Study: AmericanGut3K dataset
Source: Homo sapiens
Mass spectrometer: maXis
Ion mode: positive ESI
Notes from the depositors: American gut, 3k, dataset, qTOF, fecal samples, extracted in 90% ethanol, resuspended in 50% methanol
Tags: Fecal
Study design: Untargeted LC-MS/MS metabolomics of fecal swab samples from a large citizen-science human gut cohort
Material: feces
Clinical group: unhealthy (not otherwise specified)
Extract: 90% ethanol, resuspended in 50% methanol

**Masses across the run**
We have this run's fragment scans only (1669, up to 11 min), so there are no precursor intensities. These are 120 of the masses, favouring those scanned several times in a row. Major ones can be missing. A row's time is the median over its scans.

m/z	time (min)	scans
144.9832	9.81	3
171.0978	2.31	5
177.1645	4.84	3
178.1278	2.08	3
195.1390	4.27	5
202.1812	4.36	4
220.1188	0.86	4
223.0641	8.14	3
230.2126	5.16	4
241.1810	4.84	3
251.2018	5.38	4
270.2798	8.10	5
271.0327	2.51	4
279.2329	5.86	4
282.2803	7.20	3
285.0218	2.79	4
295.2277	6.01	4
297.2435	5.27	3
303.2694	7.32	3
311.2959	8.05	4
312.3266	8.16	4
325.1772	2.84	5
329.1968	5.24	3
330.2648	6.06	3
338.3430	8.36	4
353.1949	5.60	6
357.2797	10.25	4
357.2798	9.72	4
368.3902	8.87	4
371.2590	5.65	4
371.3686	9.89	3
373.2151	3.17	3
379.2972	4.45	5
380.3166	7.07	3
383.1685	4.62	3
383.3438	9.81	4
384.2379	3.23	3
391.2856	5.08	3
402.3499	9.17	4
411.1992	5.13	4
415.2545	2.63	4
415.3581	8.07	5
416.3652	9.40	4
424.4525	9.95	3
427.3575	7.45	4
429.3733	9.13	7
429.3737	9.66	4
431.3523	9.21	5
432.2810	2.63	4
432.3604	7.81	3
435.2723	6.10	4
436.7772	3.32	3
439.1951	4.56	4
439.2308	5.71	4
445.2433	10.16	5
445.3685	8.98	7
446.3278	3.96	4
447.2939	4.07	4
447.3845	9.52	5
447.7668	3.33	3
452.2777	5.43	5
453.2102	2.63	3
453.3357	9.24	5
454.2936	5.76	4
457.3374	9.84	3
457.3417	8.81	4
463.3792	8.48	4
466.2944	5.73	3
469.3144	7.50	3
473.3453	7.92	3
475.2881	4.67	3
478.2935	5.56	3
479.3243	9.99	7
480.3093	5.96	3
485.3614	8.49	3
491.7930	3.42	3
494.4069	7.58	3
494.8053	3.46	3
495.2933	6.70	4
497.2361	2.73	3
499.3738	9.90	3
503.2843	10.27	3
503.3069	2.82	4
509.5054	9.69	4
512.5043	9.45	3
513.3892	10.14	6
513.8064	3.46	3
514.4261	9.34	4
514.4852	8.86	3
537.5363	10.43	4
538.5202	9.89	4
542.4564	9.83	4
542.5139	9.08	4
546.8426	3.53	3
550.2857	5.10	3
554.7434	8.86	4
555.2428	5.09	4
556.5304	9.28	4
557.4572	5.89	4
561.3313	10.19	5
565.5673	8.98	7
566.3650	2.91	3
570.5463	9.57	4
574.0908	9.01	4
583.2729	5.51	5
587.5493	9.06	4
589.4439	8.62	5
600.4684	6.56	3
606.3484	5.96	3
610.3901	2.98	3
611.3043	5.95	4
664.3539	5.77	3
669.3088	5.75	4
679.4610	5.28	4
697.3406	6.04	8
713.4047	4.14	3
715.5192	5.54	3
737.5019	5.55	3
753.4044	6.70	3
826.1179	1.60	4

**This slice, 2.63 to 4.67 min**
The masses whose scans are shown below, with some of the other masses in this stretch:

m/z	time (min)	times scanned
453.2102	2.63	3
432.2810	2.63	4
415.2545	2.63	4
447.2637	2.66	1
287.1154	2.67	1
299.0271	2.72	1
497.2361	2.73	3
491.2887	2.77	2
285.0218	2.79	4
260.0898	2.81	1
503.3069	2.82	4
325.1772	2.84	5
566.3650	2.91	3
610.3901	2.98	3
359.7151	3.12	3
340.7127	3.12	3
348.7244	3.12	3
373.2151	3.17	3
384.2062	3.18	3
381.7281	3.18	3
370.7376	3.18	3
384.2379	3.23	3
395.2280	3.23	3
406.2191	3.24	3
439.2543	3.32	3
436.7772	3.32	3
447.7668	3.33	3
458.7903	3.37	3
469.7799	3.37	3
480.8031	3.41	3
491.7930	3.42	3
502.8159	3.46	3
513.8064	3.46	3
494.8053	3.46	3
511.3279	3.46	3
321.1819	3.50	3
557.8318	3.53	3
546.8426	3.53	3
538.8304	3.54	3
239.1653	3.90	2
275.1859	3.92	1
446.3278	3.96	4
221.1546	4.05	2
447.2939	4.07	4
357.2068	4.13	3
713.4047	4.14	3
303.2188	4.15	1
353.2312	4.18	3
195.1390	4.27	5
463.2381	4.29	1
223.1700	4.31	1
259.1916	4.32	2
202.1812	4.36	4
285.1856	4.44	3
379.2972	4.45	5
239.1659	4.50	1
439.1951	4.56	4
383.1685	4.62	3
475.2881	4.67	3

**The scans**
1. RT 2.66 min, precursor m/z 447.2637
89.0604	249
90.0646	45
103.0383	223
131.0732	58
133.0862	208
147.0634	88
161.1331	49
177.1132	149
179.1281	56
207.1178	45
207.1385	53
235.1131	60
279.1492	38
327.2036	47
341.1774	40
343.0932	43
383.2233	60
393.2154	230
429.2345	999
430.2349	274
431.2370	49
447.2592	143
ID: Fragments with one fitting formula: 103.0383 C4H7O3+, 89.0604 C4H9O2+. No formula scored well. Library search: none.

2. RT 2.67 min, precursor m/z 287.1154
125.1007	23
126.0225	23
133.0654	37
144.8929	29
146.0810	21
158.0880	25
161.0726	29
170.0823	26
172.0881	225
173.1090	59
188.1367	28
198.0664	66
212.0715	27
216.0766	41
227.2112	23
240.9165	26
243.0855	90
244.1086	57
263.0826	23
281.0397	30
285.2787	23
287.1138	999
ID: [M+H]+ of C14H14N4O3; best candidate, uncertain: 10-(2-hydroxyethyl)-7,8-dimethylbenzo[g]pteridine-2,4-dione, Cc1cc2nc3c(=O)[nH]c(=O)nc-3n(CCO)c2cc1C.
Candidates for C14H14N4O3 [M+H]+, with the chance of each: 10-(2-hydroxyethyl)-7,8-dimethylbenzo[g]pteridine-2,4-dione, Cc1cc2nc3c(=O)[nH]c(=O)nc-3n(CCO)c2cc1C (0.52) | O=CCCc1ccc2c(N3CCC(=O)NC3=O)cnn2c1 (0.03) | 10-(methoxymethyl)-7,8-dimethylbenzo[g]pteridine-2,4-dione, COCn1c2nc(=O)[nH]c(=O)c-2nc2cc(C)c(C)cc21 (0.03) | not listed (0.42)
Peaks: m/z 287.1138 C14H15N4O3+ (precursor) | m/z 244.1086 C13H14N3O2+ (HNCO lost) | m/z 216.0766 C11H10N3O2+ (C3H5NO lost) | m/z 212.0715 C13H10NO2+ (CH5N3O lost) | m/z 198.0664 C11H8N3O+ (C3H7NO2 lost) | m/z 172.0881 C10H10N3+ | m/z 170.0823 C8H12NO3+ | m/z 133.0654 C9H9O+

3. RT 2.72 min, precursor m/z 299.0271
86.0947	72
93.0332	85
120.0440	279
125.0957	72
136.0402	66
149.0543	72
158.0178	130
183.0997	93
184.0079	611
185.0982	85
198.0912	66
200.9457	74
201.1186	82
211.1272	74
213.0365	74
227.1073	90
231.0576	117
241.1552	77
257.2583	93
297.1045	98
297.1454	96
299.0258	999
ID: Ion C10H11N4O3S2+, likely [M+H]+ of C10H10N4O3S2; structure open.

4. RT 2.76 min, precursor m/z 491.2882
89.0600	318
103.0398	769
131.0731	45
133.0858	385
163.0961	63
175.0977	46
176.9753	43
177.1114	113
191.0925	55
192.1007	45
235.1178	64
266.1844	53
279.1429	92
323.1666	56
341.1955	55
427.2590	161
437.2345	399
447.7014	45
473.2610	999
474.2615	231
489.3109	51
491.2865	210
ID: Fragments with one fitting formula: 103.0398 C4H7O3+, 89.0600 C4H9O2+. No formula scored well. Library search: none.

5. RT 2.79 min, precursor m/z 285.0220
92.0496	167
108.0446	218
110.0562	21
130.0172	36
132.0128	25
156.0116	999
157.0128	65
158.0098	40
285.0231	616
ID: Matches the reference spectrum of Sulfachloropyridazine. Formula C10H9ClN4O2S, ion [M+H]+, structure Nc1ccc(S(=O)(=O)Nc2ccc(Cl)nn2)cc1. The isomer Sulfaclozine (Nc1ccc(S(=O)(=O)Nc2cncc(Cl)n2)cc1) fits about as well. Class: Benzene and substituted derivatives.
Peaks: m/z 285.0231 C10H10ClN4O2S+ (precursor) | m/z 156.0116 C6H6NO2S+ | m/z 130.0172 C4H5ClN3+ | m/z 108.0446 C6H6NO+ | m/z 92.0496 C6H6N+

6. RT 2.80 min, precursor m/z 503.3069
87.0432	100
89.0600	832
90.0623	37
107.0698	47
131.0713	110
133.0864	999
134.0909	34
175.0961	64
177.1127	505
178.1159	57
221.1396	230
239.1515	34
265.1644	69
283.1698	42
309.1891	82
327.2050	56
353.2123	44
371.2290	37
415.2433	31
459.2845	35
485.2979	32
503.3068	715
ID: [M+H]+, C22H46O12, OCCOCCOCCOCCOCCOCCOCCOCCOCCOCCOCCO, undecaethylene glycol [level 2]. (Organic oxygen compounds > Organooxygen compounds).
Peaks: m/z 503.3068 C22H47O12+ (precursor) | m/z 265.1644 C12H25O6+ | m/z 221.1396 C10H21O5+ | m/z 177.1127 C8H17O4+ | m/z 175.0961 C8H15O4+ | m/z 133.0864 C6H13O3+ | m/z 131.0713 C6H11O3+ | m/z 107.0698 C4H11O3+ | m/z 89.0600 C4H9O2+

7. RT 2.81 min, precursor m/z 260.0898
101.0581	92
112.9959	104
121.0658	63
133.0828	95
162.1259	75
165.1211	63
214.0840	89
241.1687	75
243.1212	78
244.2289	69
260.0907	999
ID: Composition C12H15NNaO4+; not identified further. Another ion of the same compound would help confirm this.

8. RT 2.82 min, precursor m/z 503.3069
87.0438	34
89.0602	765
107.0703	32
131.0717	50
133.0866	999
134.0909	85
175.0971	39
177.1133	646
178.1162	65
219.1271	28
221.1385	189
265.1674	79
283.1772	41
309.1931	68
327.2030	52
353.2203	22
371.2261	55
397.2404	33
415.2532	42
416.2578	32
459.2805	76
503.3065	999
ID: Neutral formula C22H46O12 ([M+H]+); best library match undecaethylene glycol, SMILES OCCOCCOCCOCCOCCOCCOCCOCCOCCOCCOCCO. Compound class: Organic oxygen compounds > Organooxygen compounds.
Peaks: m/z 503.3065 C22H47O12+ (precursor) | m/z 459.2805 C20H43O11+ (C2H4O lost) | m/z 327.2030 C14H31O8+ | m/z 283.1772 C12H27O7+ | m/z 221.1385 C10H21O5+ | m/z 177.1133 C8H17O4+ | m/z 175.0971 C8H15O4+ | m/z 133.0866 C6H13O3+ | m/z 107.0703 C4H11O3+ | m/z 89.0602 C4H9O2+ | m/z 87.0438 C4H7O2+

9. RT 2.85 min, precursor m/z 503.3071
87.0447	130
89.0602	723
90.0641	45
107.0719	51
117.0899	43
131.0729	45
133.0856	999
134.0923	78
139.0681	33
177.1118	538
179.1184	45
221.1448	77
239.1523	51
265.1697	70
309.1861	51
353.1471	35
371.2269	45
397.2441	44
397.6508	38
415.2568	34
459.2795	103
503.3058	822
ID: Tentative: undecaethylene glycol (C22H46O12, [M+H]+), C(COCCOCCOCCOCCOCCOCCO)OCCOCCOCCOCCO, or a close isomer.
Peaks: m/z 503.3058 C22H47O12+ (precursor) | m/z 177.1118 C8H17O4+ | m/z 133.0856 C6H13O3+ | m/z 89.0602 C4H9O2+ | m/z 87.0447 C4H7O2+

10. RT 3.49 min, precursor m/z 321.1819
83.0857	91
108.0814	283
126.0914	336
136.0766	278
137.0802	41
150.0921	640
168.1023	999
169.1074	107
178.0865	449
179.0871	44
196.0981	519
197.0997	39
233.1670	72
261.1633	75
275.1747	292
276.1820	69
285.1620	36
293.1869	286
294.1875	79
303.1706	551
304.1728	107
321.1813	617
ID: Ion C17H25N2O4+, likely [M+H]+ of C17H24N2O4; structure open.
Peaks: m/z 321.1813 C17H25N2O4+ (precursor) | m/z 303.1706 C17H23N2O3+ (H2O lost) | m/z 293.1869 C16H25N2O3+ (CO lost) | m/z 275.1747 C16H23N2O2+ (CH2O2 lost) | m/z 196.0981 C10H14NO3+ | m/z 178.0865 C10H12NO2+ | m/z 168.1023 C9H14NO2+ | m/z 150.0921 C9H12NO+ | m/z 136.0766 C8H10NO+ | m/z 126.0914 C7H12NO+ | m/z 108.0814 C7H10N+ | m/z 83.0857 C6H11+

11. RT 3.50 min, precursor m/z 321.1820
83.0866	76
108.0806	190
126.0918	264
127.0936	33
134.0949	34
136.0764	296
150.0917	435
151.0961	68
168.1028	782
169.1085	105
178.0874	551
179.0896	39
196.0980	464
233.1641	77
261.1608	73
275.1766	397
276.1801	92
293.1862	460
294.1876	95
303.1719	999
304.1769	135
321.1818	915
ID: Ion C17H25N2O4+, likely [M+H]+ of C17H24N2O4; structure open.
Peaks: m/z 321.1818 C17H25N2O4+ (precursor) | m/z 303.1719 C17H23N2O3+ (H2O lost) | m/z 293.1862 C16H25N2O3+ (CO lost) | m/z 275.1766 C16H23N2O2+ (CH2O2 lost) | m/z 261.1608 C15H21N2O2+ (C2H4O2 lost) | m/z 233.1641 C14H21N2O+ (C3H4O3 lost) | m/z 196.0980 C10H14NO3+ | m/z 178.0874 C10H12NO2+ | m/z 168.1028 C9H14NO2+ | m/z 150.0917 C9H12NO+ | m/z 136.0764 C8H10NO+ | m/z 126.0918 C7H12NO+ | m/z 108.0806 C7H10N+ | m/z 83.0866 C6H11+

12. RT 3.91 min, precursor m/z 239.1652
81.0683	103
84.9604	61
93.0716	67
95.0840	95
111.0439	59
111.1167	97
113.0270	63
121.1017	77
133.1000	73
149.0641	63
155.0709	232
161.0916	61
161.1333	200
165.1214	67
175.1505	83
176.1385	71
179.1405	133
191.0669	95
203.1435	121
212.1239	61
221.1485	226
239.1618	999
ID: Precursor loses 2 H2O to 203.1435. Fragments with one fitting formula: 161.1333 C12H17+, 155.0709 C8H11O3+, 121.1017 C9H13+, 111.1167 C8H15+. No formula scored well. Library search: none.

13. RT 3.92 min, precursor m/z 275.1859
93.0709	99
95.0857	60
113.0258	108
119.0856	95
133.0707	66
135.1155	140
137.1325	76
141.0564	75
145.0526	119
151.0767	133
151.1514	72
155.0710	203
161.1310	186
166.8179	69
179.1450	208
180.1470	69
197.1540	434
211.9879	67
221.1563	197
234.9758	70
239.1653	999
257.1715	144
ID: Composition C14H27O5+; not identified further.

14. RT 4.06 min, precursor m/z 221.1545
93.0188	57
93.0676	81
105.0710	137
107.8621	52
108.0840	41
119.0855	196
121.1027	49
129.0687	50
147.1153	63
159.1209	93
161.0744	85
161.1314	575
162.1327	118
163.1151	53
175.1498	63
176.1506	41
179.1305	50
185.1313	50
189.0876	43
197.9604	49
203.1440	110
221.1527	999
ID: Composition C14H21O2+; not identified further.

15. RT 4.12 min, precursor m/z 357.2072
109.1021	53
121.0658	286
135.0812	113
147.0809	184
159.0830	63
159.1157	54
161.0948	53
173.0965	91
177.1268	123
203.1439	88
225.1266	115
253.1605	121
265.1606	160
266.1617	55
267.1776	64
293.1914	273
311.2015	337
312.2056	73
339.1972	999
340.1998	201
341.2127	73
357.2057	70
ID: Composition C22H29O4+; not identified further. Likely class: Steroids and steroid derivatives.
Peaks: m/z 357.2057 C22H29O4+ (precursor) | m/z 339.1972 C22H27O3+ (H2O lost) | m/z 311.2015 C21H27O2+ (CH2O2 lost) | m/z 293.1914 C21H25O+ (CH2O2 + H2O lost) | m/z 265.1606 C19H21O+ (C3H8O3 lost) | m/z 253.1605 C18H21O+ | m/z 203.1439 C14H19O+ | m/z 177.1268 C12H17O+ | m/z 173.0965 C12H13O+ | m/z 147.0809 C10H11O+ | m/z 135.0812 C9H11O+ | m/z 121.0658 C8H9O+ | m/z 109.1021 C8H13+

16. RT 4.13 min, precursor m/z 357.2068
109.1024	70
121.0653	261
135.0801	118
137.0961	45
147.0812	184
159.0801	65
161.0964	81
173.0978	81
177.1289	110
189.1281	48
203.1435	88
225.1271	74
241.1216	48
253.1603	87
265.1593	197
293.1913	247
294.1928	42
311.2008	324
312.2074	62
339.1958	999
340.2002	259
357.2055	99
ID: Composition C22H29O4+; not identified further. Likely class: Steroids and steroid derivatives.
Peaks: m/z 357.2055 C22H29O4+ (precursor) | m/z 339.1958 C22H27O3+ (H2O lost) | m/z 311.2008 C21H27O2+ (CH2O2 lost) | m/z 293.1913 C21H25O+ (CH2O2 + H2O lost) | m/z 265.1593 C19H21O+ (C3H8O3 lost) | m/z 253.1603 C18H21O+ | m/z 241.1216 C16H17O2+ | m/z 225.1271 C16H17O+ | m/z 203.1435 C14H19O+ | m/z 189.1281 C13H17O+ | m/z 161.0964 C11H13O+ | m/z 159.0801 C11H11O+ | m/z 147.0812 C10H11O+ | m/z 137.0961 C9H13O+ | m/z 135.0801 C9H11O+ | m/z 121.0653 C8H9O+

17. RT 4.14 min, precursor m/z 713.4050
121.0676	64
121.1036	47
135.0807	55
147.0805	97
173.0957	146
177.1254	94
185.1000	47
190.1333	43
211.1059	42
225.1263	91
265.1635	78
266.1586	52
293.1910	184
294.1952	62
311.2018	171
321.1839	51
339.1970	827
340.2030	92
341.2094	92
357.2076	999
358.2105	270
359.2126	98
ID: Composition C44H57O8+; not identified further. Likely class: Steroids and steroid derivatives.
Peaks: m/z 357.2076 C22H29O4+ | m/z 339.1970 C22H27O3+ | m/z 321.1839 C22H25O2+ | m/z 311.2018 C21H27O2+ | m/z 293.1910 C21H25O+ | m/z 173.0957 C12H13O+ | m/z 147.0805 C10H11O+ | m/z 135.0807 C9H11O+

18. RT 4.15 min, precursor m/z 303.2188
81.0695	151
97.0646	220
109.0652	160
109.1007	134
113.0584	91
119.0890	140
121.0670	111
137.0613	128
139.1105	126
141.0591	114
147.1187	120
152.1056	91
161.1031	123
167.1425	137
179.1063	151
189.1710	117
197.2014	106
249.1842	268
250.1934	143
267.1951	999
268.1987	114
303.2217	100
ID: Fragments with one fitting formula: 109.1007 C8H13+, 81.0695 C6H9+. Candidate ion formulas, none certain: C16H31O5+, score 0.21. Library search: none.

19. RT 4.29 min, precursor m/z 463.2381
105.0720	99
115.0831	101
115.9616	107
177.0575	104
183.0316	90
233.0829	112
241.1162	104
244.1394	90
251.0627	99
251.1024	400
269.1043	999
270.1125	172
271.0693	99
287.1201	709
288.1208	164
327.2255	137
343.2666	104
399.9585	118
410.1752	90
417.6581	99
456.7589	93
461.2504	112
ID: No formula scored well. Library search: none.

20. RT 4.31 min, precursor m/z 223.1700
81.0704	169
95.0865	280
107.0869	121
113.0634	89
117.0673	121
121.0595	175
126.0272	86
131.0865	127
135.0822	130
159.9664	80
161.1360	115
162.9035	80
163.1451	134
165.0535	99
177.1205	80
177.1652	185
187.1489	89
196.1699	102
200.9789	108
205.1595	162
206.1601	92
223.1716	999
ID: Precursor loses H2O to 205.1595, 2 H2O to 187.1489, CH2O2 to 177.1652. Fragments with one fitting formula: 95.0865 C7H11+, 81.0704 C6H9+. No formula scored well. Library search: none.

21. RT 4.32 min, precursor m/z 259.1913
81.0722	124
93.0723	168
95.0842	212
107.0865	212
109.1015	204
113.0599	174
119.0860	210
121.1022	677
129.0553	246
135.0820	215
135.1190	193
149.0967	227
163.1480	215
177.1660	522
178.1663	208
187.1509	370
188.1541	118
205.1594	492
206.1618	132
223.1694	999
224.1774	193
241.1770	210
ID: Tentative composition C14H27O4+. This spectrum alone may not be enough to confirm it.
Peaks: m/z 223.1694 C14H23O2+ (2 H2O lost) | m/z 205.1594 C14H21O+ (3 H2O lost) | m/z 163.1480 C12H19+ | m/z 129.0553 C6H9O3+ | m/z 121.1022 C9H13+ | m/z 119.0860 C9H11+ | m/z 113.0599 C6H9O2+ | m/z 109.1015 C8H13+ | m/z 107.0865 C8H11+

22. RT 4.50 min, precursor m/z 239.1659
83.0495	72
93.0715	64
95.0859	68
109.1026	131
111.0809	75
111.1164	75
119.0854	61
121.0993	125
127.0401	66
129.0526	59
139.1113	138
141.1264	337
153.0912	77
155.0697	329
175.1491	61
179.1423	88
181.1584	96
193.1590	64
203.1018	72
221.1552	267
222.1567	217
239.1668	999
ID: Precursor loses H2O to 221.1552, CH2O2 to 193.1590, CH2O2 + H2O to 175.1491. Fragments with one fitting formula: 127.0401 C6H7O3+, 119.0854 C9H11+, 111.0809 C7H11O+, 95.0859 C7H11+, 83.0495 C5H7O+. No formula scored well. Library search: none.

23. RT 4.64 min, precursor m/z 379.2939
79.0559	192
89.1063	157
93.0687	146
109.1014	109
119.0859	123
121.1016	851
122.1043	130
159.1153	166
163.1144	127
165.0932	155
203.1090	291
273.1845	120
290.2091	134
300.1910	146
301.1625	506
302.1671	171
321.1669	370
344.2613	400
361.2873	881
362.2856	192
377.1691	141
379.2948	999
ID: Tentative composition C22H39N2O3+. This scan alone may not settle the call.

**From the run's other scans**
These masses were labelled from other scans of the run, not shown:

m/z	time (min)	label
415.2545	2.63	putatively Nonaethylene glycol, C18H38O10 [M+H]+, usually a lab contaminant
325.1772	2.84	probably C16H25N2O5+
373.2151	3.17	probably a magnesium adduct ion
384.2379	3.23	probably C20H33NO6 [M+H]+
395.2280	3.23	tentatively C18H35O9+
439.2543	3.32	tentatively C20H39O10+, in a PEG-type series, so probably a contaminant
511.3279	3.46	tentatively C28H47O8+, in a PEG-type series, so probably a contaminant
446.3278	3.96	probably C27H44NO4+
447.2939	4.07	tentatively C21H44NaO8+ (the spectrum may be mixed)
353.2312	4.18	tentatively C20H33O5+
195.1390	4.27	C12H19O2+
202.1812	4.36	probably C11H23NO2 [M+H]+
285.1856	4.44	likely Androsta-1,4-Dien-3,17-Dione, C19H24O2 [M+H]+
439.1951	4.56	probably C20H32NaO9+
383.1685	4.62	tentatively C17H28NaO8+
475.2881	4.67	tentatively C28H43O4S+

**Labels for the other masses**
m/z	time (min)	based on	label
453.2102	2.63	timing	probably [M+K]+ of the molecule that gives 415.2545 (putatively Nonaethylene glycol), usually a lab contaminant
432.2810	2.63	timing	probably [M+NH4]+ of the molecule that gives 415.2545 (putatively Nonaethylene glycol), usually a lab contaminant
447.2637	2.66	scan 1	not assigned
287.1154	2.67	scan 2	tentatively 10-(2-hydroxyethyl)-7,8-dimethylbenzo[g]pteridine-2,4-dione, C14H14N4O3 [M+H]+
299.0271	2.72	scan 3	probably C10H10N4O3S2 [M+H]+
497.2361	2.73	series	probably a PEG-type polymer or detergent, in a series with steps of C2H4O
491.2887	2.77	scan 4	not assigned
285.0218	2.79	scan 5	putatively Sulfachloropyridazine or an isomer, C10H9ClN4O2S [M+H]+, often an added standard
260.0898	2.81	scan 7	probably C12H15NNaO4+
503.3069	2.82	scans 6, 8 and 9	putatively undecaethylene glycol, C22H46O12 [M+H]+, usually a lab contaminant
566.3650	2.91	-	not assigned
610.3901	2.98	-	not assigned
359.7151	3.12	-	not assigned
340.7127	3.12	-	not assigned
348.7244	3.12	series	probably a PEG-type polymer or detergent, in a series with steps of C2H4O
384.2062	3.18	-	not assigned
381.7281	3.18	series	probably a PEG-type polymer or detergent, in a series with steps of C2H4O
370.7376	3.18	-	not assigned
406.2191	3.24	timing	probably [M+Na]+ of the molecule that gives 384.2379 (C20H33NO6)
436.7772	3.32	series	probably a PEG-type polymer or detergent, in a series with steps of C2H4O
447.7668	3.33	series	probably a PEG-type polymer or detergent, in a series with steps of C2H4O
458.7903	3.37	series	probably a PEG-type polymer or detergent, in a series with steps of C2H4O
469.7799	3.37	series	probably a PEG-type polymer or detergent, in a series with steps of C2H4O
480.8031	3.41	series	probably a PEG-type polymer or detergent, in a series with steps of C2H4O
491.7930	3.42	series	probably a PEG-type polymer or detergent, in a series with steps of C2H4O
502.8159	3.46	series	probably a PEG-type polymer or detergent, in a series with steps of C2H4O
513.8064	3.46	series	probably a PEG-type polymer or detergent, in a series with steps of C2H4O
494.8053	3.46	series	probably a PEG-type polymer or detergent, in a series with steps of C2H4O
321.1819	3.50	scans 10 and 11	probably C17H24N2O4 [M+H]+
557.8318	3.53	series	probably a PEG-type polymer or detergent, in a series with steps of C2H4O
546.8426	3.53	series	probably a PEG-type polymer or detergent, in a series with steps of C2H4O
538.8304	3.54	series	probably a PEG-type polymer or detergent, in a series with steps of C2H4O
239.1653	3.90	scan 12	not assigned
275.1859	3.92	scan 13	probably C14H27O5+
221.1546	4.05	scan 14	probably C14H21O2+
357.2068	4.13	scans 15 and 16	C22H29O4+
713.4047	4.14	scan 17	C44H57O8+
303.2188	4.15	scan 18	not assigned
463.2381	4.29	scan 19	not assigned
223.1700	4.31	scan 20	not assigned
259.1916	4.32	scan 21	tentatively C14H27O4+
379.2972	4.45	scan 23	tentatively C22H39N2O3+
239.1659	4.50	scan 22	not assigned

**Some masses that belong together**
- At 2.63 min, 3 masses probably come from one molecule, putatively Nonaethylene glycol (C18H38O10), usually a lab contaminant: 415.2545 [M+H]+, 432.2810 [M+NH4]+ and 453.2102 [M+K]+.
- At 3.23 min, 2 masses probably come from one molecule, C20H33NO6: 384.2379 [M+H]+ and 406.2191 [M+Na]+.